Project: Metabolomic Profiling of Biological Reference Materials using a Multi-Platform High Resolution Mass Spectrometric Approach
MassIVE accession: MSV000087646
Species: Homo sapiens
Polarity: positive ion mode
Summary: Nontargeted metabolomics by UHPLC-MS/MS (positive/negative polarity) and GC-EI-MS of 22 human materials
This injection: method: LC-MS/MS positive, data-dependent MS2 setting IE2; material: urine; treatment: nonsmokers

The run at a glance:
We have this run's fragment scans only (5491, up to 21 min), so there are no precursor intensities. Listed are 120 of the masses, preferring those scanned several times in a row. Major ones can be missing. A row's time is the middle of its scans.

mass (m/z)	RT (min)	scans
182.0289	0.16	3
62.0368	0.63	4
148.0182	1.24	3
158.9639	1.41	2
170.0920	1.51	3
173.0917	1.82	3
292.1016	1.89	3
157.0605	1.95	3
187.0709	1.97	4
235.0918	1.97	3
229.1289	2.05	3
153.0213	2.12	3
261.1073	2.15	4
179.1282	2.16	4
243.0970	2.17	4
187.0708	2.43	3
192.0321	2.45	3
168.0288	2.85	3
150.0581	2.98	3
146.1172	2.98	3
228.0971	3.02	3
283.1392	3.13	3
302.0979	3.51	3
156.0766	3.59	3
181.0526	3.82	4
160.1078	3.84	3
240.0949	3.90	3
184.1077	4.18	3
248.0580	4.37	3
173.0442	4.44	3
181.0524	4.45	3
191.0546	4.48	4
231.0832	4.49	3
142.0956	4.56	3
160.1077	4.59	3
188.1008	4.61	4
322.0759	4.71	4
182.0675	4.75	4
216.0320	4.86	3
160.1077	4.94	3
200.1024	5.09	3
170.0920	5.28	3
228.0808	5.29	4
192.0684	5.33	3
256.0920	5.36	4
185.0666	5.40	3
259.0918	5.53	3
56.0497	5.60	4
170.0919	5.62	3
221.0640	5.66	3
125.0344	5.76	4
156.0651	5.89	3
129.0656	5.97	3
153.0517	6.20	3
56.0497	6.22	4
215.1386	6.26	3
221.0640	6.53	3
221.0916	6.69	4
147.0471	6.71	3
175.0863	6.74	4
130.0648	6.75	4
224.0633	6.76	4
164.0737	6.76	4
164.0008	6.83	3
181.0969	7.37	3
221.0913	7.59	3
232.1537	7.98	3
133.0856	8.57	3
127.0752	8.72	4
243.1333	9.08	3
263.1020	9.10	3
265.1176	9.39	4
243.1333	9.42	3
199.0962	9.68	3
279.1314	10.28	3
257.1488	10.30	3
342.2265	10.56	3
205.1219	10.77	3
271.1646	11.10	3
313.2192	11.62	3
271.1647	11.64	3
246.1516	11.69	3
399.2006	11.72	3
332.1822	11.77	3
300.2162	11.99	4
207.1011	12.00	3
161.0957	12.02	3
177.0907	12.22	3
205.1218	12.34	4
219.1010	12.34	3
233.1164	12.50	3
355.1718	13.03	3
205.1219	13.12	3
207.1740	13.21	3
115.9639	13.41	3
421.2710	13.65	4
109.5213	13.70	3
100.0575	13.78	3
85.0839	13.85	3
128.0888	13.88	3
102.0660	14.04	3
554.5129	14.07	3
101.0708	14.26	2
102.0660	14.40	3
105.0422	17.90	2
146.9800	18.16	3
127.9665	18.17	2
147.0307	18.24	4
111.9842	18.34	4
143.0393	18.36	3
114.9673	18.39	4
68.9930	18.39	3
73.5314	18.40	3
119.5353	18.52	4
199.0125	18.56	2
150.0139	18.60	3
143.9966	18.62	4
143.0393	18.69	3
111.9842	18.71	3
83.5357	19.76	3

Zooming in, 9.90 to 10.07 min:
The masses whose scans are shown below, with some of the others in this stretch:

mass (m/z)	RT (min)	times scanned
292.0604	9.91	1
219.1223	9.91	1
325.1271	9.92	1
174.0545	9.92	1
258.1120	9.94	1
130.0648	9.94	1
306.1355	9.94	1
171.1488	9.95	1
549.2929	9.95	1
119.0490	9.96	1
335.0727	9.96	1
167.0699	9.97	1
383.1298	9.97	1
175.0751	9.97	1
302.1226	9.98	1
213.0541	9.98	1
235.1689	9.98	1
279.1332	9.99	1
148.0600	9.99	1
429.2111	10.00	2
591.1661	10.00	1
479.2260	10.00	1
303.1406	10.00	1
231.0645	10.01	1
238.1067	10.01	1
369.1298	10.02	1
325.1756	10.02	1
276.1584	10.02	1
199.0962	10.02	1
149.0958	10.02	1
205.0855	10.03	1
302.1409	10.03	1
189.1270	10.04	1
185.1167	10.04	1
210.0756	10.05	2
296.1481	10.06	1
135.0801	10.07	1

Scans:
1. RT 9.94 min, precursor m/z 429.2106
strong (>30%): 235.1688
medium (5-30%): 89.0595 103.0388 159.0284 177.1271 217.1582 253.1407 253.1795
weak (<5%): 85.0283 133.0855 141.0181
Best ion formula, uncertain: C21H33O9+. Estimated probability 0.50.
Fragment ions: 89.0595: C4H9O2+ | 103.0388: C4H7O3+ | 141.0181: C6H5O4+ | 159.0284: C6H7O5+ | 177.1271: C12H17O+ | 217.1582: C15H21O+ | 235.1688: C15H23O2+ | 253.1795: C15H25O3+

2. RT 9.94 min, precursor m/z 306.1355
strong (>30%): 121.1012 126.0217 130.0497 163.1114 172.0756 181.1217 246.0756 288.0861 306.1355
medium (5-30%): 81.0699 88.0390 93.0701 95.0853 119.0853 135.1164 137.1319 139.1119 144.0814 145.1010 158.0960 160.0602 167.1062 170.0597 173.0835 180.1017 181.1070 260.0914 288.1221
Candidate ion formulas, none certain: C13H24NO5S+ 0.68. If right, neutral C13H23NO5S, [M+H]+. If C13H24NO5S+: fragments: 181.1217 C11H17O2+, 181.1070 C7H17O5+, 180.1017 C10H14NO2+, 172.0756 C11H10NO+, 170.0597 C11H8NO+, 167.1062 C10H15O2+, 163.1114 C11H15O+, 160.0602 C6H10NO4+, 158.0960 C11H12N+, 145.1010 C11H13+, 144.0814 C10H10N+, 139.1119 C9H15O+, 137.1319 C10H17+, 135.1164 C10H15+, 130.0497 C5H8NO3+, 126.0217 C2H8NO3S+, 121.1012 C9H13+, 119.0853 C9H11+, 95.0853 C7H11+, 93.0701 C7H9+, 88.0390 C3H6NO2+, 81.0699 C6H9+. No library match.

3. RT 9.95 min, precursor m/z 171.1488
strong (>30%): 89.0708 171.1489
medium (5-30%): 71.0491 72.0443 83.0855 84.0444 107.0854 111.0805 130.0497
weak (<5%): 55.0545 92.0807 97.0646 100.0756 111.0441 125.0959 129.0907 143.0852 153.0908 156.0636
C9H19N2O+; most likely C9H18N2O as [M+H]+. No structure assigned. Estimated probability 0.90.
Ranked candidates for C9H18N2O [M+H]+: 3-Cyclohexyl-1,1-dimethylurea, CN(C)C(=O)NC1CCCCC1 (0.11) | other (0.89)
Fragment ions: 55.0545: C4H7+ | 71.0491: C4H7O+ | 72.0443: C3H6NO+ loss of C6H13N | 83.0855: C6H11+ loss of C3H8N2O | 84.0444: C4H6NO+ loss of C5H13N | 89.0708: C3H9N2O+ loss of C6H10 | 100.0756: C5H10NO+ loss of C4H9N | 107.0854: C8H11+ | 111.0805: C7H11O+ loss of C2H8N2 | 125.0959: C8H13O+ loss of CH6N2 | 171.1489: C9H19N2O+ (precursor)

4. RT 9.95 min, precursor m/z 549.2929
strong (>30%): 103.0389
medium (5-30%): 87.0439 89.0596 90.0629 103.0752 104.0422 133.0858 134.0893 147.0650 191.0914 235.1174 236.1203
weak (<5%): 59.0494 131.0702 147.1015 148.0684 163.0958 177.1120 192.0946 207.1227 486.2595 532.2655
Small ions: 147.0650 C6H11O4+, 133.0858 C6H13O3+, 103.0752 C5H11O2+, 103.0389 C4H7O3+, 89.0596 C4H9O2+, 87.0439 C4H7O2+. Candidate ion formulas, none certain: C25H46N2O9P+ 0.40. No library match.

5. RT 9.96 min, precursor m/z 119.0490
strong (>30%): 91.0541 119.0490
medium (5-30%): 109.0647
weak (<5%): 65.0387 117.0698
Composition C8H7O+; not identified further. Estimated probability 1.00.
Fragment ions: 91.0541: C7H7+ loss of CO | 119.0490: C8H7O+ (precursor)

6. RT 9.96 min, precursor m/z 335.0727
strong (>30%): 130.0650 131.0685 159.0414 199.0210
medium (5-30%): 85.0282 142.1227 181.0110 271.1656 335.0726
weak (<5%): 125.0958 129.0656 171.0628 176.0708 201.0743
Best ion formula, uncertain: C14H16NaO8+. Estimated probability 0.73.
Fragment ions: 85.0282: C4H5O2+ | 125.0958: C8H13O+ | 159.0414: C8H8NaO2+ | 181.0110: C6H6NaO5+ | 199.0210: C6H8NaO6+ | 335.0726: C14H16NaO8+ (precursor)

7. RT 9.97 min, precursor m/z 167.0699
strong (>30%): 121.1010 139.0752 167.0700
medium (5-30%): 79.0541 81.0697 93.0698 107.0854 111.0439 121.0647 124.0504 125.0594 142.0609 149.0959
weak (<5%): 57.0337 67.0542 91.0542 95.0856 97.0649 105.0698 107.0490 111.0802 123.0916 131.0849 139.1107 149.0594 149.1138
Composition C9H11O3+; not identified further. Estimated probability 1.00.
Fragment ions: 67.0542: C5H7+ | 79.0541: C6H7+ loss of C3H4O3 | 81.0697: C6H9+ loss of C3H2O3 | 93.0698: C7H9+ loss of C2H2O3 | 105.0698: C8H9+ loss of CH2O3 | 111.0439: C6H7O2+ loss of C3H4O | 111.0802: C7H11O+ loss of C2O2 | 121.0647: C8H9O+ loss of CH2O2 | 125.0594: C7H9O2+ loss of C2H2O | 139.0752: C8H11O2+ loss of CO | 149.0594: C9H9O2+ loss of H2O | 167.0700: C9H11O3+ (precursor)

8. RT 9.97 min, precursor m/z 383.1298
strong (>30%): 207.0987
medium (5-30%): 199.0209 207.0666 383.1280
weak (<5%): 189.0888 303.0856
C16H24NaO9+; most likely C16H24O9 as [M+Na]+. No structure assigned. Estimated probability 0.98.
Fragment ions: 189.0888: C10H14NaO2+ | 199.0209: C6H8NaO6+ | 207.0987: C10H16NaO3+ | 383.1280: C16H24NaO9+ (precursor)

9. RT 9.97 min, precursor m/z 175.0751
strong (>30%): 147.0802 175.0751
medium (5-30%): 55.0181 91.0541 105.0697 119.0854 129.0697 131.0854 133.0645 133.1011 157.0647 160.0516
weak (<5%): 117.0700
Composition C11H11O2+; not identified further. Estimated probability 1.00.
Fragment ions: 55.0181: C3H3O+ | 91.0541: C7H7+ loss of C4H4O2 | 105.0697: C8H9+ loss of C3H2O2 | 119.0854: C9H11+ loss of C2O2 | 129.0697: C10H9+ loss of CH2O2 | 131.0854: C10H11+ loss of CO2 | 133.0645: C9H9O+ loss of C2H2O | 147.0802: C10H11O+ loss of CO | 157.0647: C11H9O+ loss of H2O | 175.0751: C11H11O2+ (precursor)

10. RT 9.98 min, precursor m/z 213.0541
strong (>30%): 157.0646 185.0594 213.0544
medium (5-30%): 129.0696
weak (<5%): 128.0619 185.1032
Composition C13H9O3+; not identified further. Estimated probability 1.00.
Fragment ions: 129.0696: C10H9+ loss of C3O3 | 157.0646: C11H9O+ loss of C2O2 | 185.0594: C12H9O2+ loss of CO | 213.0544: C13H9O3+ (precursor)

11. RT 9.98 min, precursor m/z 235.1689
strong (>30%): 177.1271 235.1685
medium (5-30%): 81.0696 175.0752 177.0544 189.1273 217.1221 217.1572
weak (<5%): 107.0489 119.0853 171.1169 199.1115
Composition C15H23O2+; not identified further. Estimated probability 1.00.
Fragment ions: 81.0696: C6H9+ | 107.0489: C7H7O+ | 171.1169: C13H15+ | 177.1271: C12H17O+ loss of C3H6O | 189.1273: C13H17O+ loss of C2H6O | 235.1685: C15H23O2+ (precursor)

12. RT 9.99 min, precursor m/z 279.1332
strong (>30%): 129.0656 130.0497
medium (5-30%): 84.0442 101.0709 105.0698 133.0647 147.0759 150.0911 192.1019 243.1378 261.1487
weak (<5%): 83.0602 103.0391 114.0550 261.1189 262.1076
C14H19N2O4+; most likely C14H18N2O4 as [M+H]+. No structure assigned. Estimated probability 0.94.
Fragment ions: 84.0442: C4H6NO+ | 101.0709: C4H9N2O+ | 105.0698: C8H9+ | 114.0550: C5H8NO2+ | 129.0656: C5H9N2O2+ | 130.0497: C5H8NO3+ | 133.0647: C9H9O+ | 147.0759: C5H11N2O3+ | 150.0911: C9H12NO+ | 192.1019: C11H14NO2+ loss of C3H5NO2

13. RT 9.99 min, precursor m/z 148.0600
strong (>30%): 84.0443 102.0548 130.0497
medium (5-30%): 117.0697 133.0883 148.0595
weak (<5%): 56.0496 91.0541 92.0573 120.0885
Putatively glutamic acid (C5H9NO4, [M+H]+): NC(CCC(=O)O)C(=O)O.
Fragment ions: 56.0496: C3H6N+ loss of C2H4O4 | 84.0443: C4H6NO+ loss of CH2O2 + H2O | 102.0548: C4H8NO2+ loss of CH2O2 | 130.0497: C5H8NO3+ loss of H2O | 148.0595: C5H10NO4+ (precursor)

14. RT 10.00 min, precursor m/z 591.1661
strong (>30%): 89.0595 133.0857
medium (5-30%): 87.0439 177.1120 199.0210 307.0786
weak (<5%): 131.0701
Best ion formula, uncertain: C26H32NaO14+. This ion alone may not settle the call. Estimated probability 0.50.
Fragment ions: 87.0439: C4H7O2+ | 89.0595: C4H9O2+ | 131.0701: C6H11O3+ | 133.0857: C6H13O3+ | 177.1120: C8H17O4+ | 199.0210: C6H8NaO6+ | 307.0786: C13H16NaO7+

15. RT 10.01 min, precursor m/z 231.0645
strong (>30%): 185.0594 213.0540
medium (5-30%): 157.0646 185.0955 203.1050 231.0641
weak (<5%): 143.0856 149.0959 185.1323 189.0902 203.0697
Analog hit: 8,9-epoxy-14-oxo-germacra-1,10E,4,5Z,7,11-trienolide | C=C1C(=O)OC2C=C(C)CCC=C(C=O)C3OC3C12 | [M+H]+ | delta -30.0470 | -C2H6. (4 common, 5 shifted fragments) So [M+H]+ of C13H10O4. The link is tentative.
Fragment ions: 143.0856: C11H11+ loss of C2O4 | 157.0646: C11H9O+ loss of C2H2O3 | 185.0594: C12H9O2+ loss of CH2O2 | 203.0697: C12H11O3+ loss of CO | 213.0540: C13H9O3+ loss of H2O | 231.0641: C13H11O4+ (precursor)

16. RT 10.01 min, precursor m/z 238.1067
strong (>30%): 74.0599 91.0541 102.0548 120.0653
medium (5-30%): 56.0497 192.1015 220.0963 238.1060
C12H15NO4, [M+H]+, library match (level 2). SMILES CC(O)C(NC(=O)Cc1ccccc1)C(=O)O.
Fragment ions: 56.0497: C3H6N+ | 74.0599: C3H8NO+ | 91.0541: C7H7+ benzyl/tropylium | 102.0548: C4H8NO2+ | 120.0653: C4H10NO3+ (*NC(C(=O)O)C(C)O) | 192.1015: C11H14NO2+ loss of CH2O2 | 220.0963: C12H14NO3+ loss of H2O | 238.1060: C12H16NO4+ (precursor)

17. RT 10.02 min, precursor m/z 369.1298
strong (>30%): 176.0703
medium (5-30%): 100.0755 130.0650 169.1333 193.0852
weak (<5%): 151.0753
C16H21N2O8+; most likely C16H17NO8 as [M+NH4]+. No structure assigned. Estimated probability 0.99.
Ranked candidates for C16H17NO8 [M+NH4]+: Indolylacetylglucuronide, O=C(Cc1c[nH]c2ccccc12)OC1OC(C(=O)O)C(O)C(O)C1O (0.18) | O=C(O)Cc1cn(C2OC(C(=O)O)C(O)C(O)C2O)c2ccccc12 (in silico) (0.04) | other (0.78)
Fragment ions: 100.0755: C5H10NO+ | 130.0650: C9H8N+ | 169.1333: C9H17N2O+ | 176.0703: C10H10NO2+ | 193.0852: C11H13O3+

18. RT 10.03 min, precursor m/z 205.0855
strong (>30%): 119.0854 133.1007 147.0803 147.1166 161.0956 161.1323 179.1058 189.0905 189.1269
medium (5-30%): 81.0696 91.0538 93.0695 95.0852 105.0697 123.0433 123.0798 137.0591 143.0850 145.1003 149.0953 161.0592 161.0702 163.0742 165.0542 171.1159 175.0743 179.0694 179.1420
Composition C12H13O3+; not identified further. Estimated probability 0.99.
Ranked candidates for C12H12O3 [M+H]+: 2,2-Dimethyl-2H-chromene-6-carboxylic acid, CC1(C)C=Cc2cc(C(=O)O)ccc2O1 (0.17) | other (0.83)
Fragment ions: 81.0696: C6H9+ | 91.0538: C7H7+ | 93.0695: C7H9+ | 105.0697: C8H9+ | 119.0854: C9H11+ loss of C3H2O3 | 123.0433: C7H7O2+ loss of C5H6O | 123.0798: C8H11O+ loss of C4H2O2 | 133.1007: C10H13+ loss of C2O3 | 137.0591: C8H9O2+ loss of C4H4O | 143.0850: C11H11+ loss of CH2O3 | 147.0803: C10H11O+ loss of C2H2O2 | 149.0953: C10H13O+ loss of C2O2 | 161.0592: C10H9O2+ loss of C2H4O | 161.0956: C11H13O+ loss of CO2 | 163.0742: C10H11O2+ loss of C2H2O | 165.0542: C9H9O3+ loss of C3H4 | 175.0743: C11H11O2+ loss of CH2O | 179.0694: C10H11O3+ loss of C2H2

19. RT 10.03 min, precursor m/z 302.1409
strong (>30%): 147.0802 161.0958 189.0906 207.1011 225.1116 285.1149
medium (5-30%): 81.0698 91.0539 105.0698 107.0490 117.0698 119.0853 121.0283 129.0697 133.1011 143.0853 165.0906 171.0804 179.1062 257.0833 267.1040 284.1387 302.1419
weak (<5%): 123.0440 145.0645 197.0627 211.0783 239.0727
C14H24NO4S+; most likely C14H20O4S as [M+NH4]+. No structure assigned. Estimated probability 0.91.
Fragment ions: 81.0698: C6H9+ | 91.0539: C7H7+ | 105.0698: C8H9+ | 107.0490: C7H7O+ | 117.0698: C9H9+ | 119.0853: C9H11+ | 121.0283: C7H5O2+ | 123.0440: C7H7O2+ | 129.0697: C10H9+ | 133.1011: C10H13+ | 143.0853: C11H11+ | 145.0645: C10H9O+ | 147.0802: C10H11O+ | 161.0958: C11H13O+ | 165.0906: C10H13O2+ | 171.0804: C12H11O+ | 179.1062: C11H15O2+ | 189.0906: C12H13O2+ | 197.0627: C10H13O2S+ | 207.1011: C12H15O3+ | 211.0783: C11H15O2S+ loss of C3H9NO2 | 225.1116: C12H17O4+ loss of C2H7NS | 239.0727: C12H15O3S+ | 257.0833: C12H17O4S+ loss of C2H7N | 267.1040: C14H19O3S+ loss of H2O + NH3 | 285.1149: C14H21O4S+ loss of NH3 | 302.1419: C14H24NO4S+ (precursor)

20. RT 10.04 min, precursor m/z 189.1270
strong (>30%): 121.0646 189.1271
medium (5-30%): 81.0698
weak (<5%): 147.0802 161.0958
Composition C13H17O+; not identified further. Estimated probability 0.99.
Fragment ions: 81.0698: C6H9+ | 121.0646: C8H9O+ loss of C5H8 | 147.0802: C10H11O+ loss of C3H6 | 161.0958: C11H13O+ loss of C2H4 | 189.1271: C13H17O+ (precursor)

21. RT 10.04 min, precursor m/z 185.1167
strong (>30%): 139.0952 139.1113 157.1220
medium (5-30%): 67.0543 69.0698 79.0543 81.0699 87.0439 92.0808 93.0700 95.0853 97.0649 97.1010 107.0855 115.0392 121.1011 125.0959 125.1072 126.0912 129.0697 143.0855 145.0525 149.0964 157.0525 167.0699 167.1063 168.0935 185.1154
Composition C10H17O3+; not identified further. Estimated probability 0.99.
Fragment ions: 67.0543: C5H7+ | 69.0698: C5H9+ | 79.0543: C6H7+ | 81.0699: C6H9+ | 87.0439: C4H7O2+ loss of C6H10O | 93.0700: C7H9+ loss of C3H8O3 | 95.0853: C7H11+ loss of C3H6O3 | 97.0649: C6H9O+ loss of C4H8O2 | 97.1010: C7H13+ loss of C3H4O3 | 107.0855: C8H11+ loss of C2H6O3 | 115.0392: C5H7O3+ loss of C5H10 | 121.1011: C9H13+ loss of CH2O2 + H2O | 125.0959: C8H13O+ loss of C2H4O2 | 139.1113: C9H15O+ loss of CH2O2 | 149.0964: C10H13O+ loss of 2 H2O | 157.1220: C9H17O2+ loss of CO | 167.1063: C10H15O2+ loss of H2O | 185.1154: C10H17O3+ (precursor)

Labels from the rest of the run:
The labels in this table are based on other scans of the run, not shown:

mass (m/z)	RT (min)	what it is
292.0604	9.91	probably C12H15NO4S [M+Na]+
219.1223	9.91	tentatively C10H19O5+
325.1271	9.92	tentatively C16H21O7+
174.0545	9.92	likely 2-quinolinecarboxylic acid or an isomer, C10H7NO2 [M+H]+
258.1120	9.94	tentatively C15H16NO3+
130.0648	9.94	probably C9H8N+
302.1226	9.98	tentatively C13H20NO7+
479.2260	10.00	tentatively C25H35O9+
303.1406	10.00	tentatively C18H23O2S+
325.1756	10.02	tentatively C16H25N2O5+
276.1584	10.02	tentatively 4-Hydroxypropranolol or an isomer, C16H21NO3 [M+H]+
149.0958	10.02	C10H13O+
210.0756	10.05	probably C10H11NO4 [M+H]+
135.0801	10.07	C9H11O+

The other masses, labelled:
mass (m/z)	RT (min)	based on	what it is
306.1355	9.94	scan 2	unlabelled
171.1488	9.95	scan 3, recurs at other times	probably C9H18N2O [M+H]+ (perhaps background, or a peak's tail)
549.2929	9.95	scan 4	unlabelled
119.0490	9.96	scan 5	C8H7O+
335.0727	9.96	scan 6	tentatively C14H16NaO8+
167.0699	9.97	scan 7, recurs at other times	C9H11O3+ (perhaps background, or a peak's tail)
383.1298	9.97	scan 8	probably C16H24O9 [M+Na]+
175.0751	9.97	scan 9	C11H11O2+
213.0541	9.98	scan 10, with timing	probably [M+H-H2O]+ of the molecule that gives 231.0645 (C13H10O4)
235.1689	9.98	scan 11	C15H23O2+
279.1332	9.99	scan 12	probably C14H18N2O4 [M+H]+
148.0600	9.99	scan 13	putatively glutamic acid, C5H9NO4 [M+H]+
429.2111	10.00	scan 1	tentatively C21H33O9+
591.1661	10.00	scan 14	tentatively C26H32NaO14+
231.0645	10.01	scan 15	probably C13H10O4 [M+H]+
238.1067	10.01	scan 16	putatively CC(O)C(NC(=O)Cc1ccccc1)C(=O)O, C12H15NO4 [M+H]+
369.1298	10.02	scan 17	probably C16H17NO8 [M+NH4]+
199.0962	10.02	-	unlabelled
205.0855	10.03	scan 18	C12H13O3+
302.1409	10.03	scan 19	probably C14H20O4S [M+NH4]+
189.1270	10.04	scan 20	C13H17O+
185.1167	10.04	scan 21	C10H17O3+
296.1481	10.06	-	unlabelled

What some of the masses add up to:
- At 10.01 min, 2 masses probably come from one molecule, C13H10O4: 231.0645 [M+H]+ and 213.0541 [M+H-H2O]+.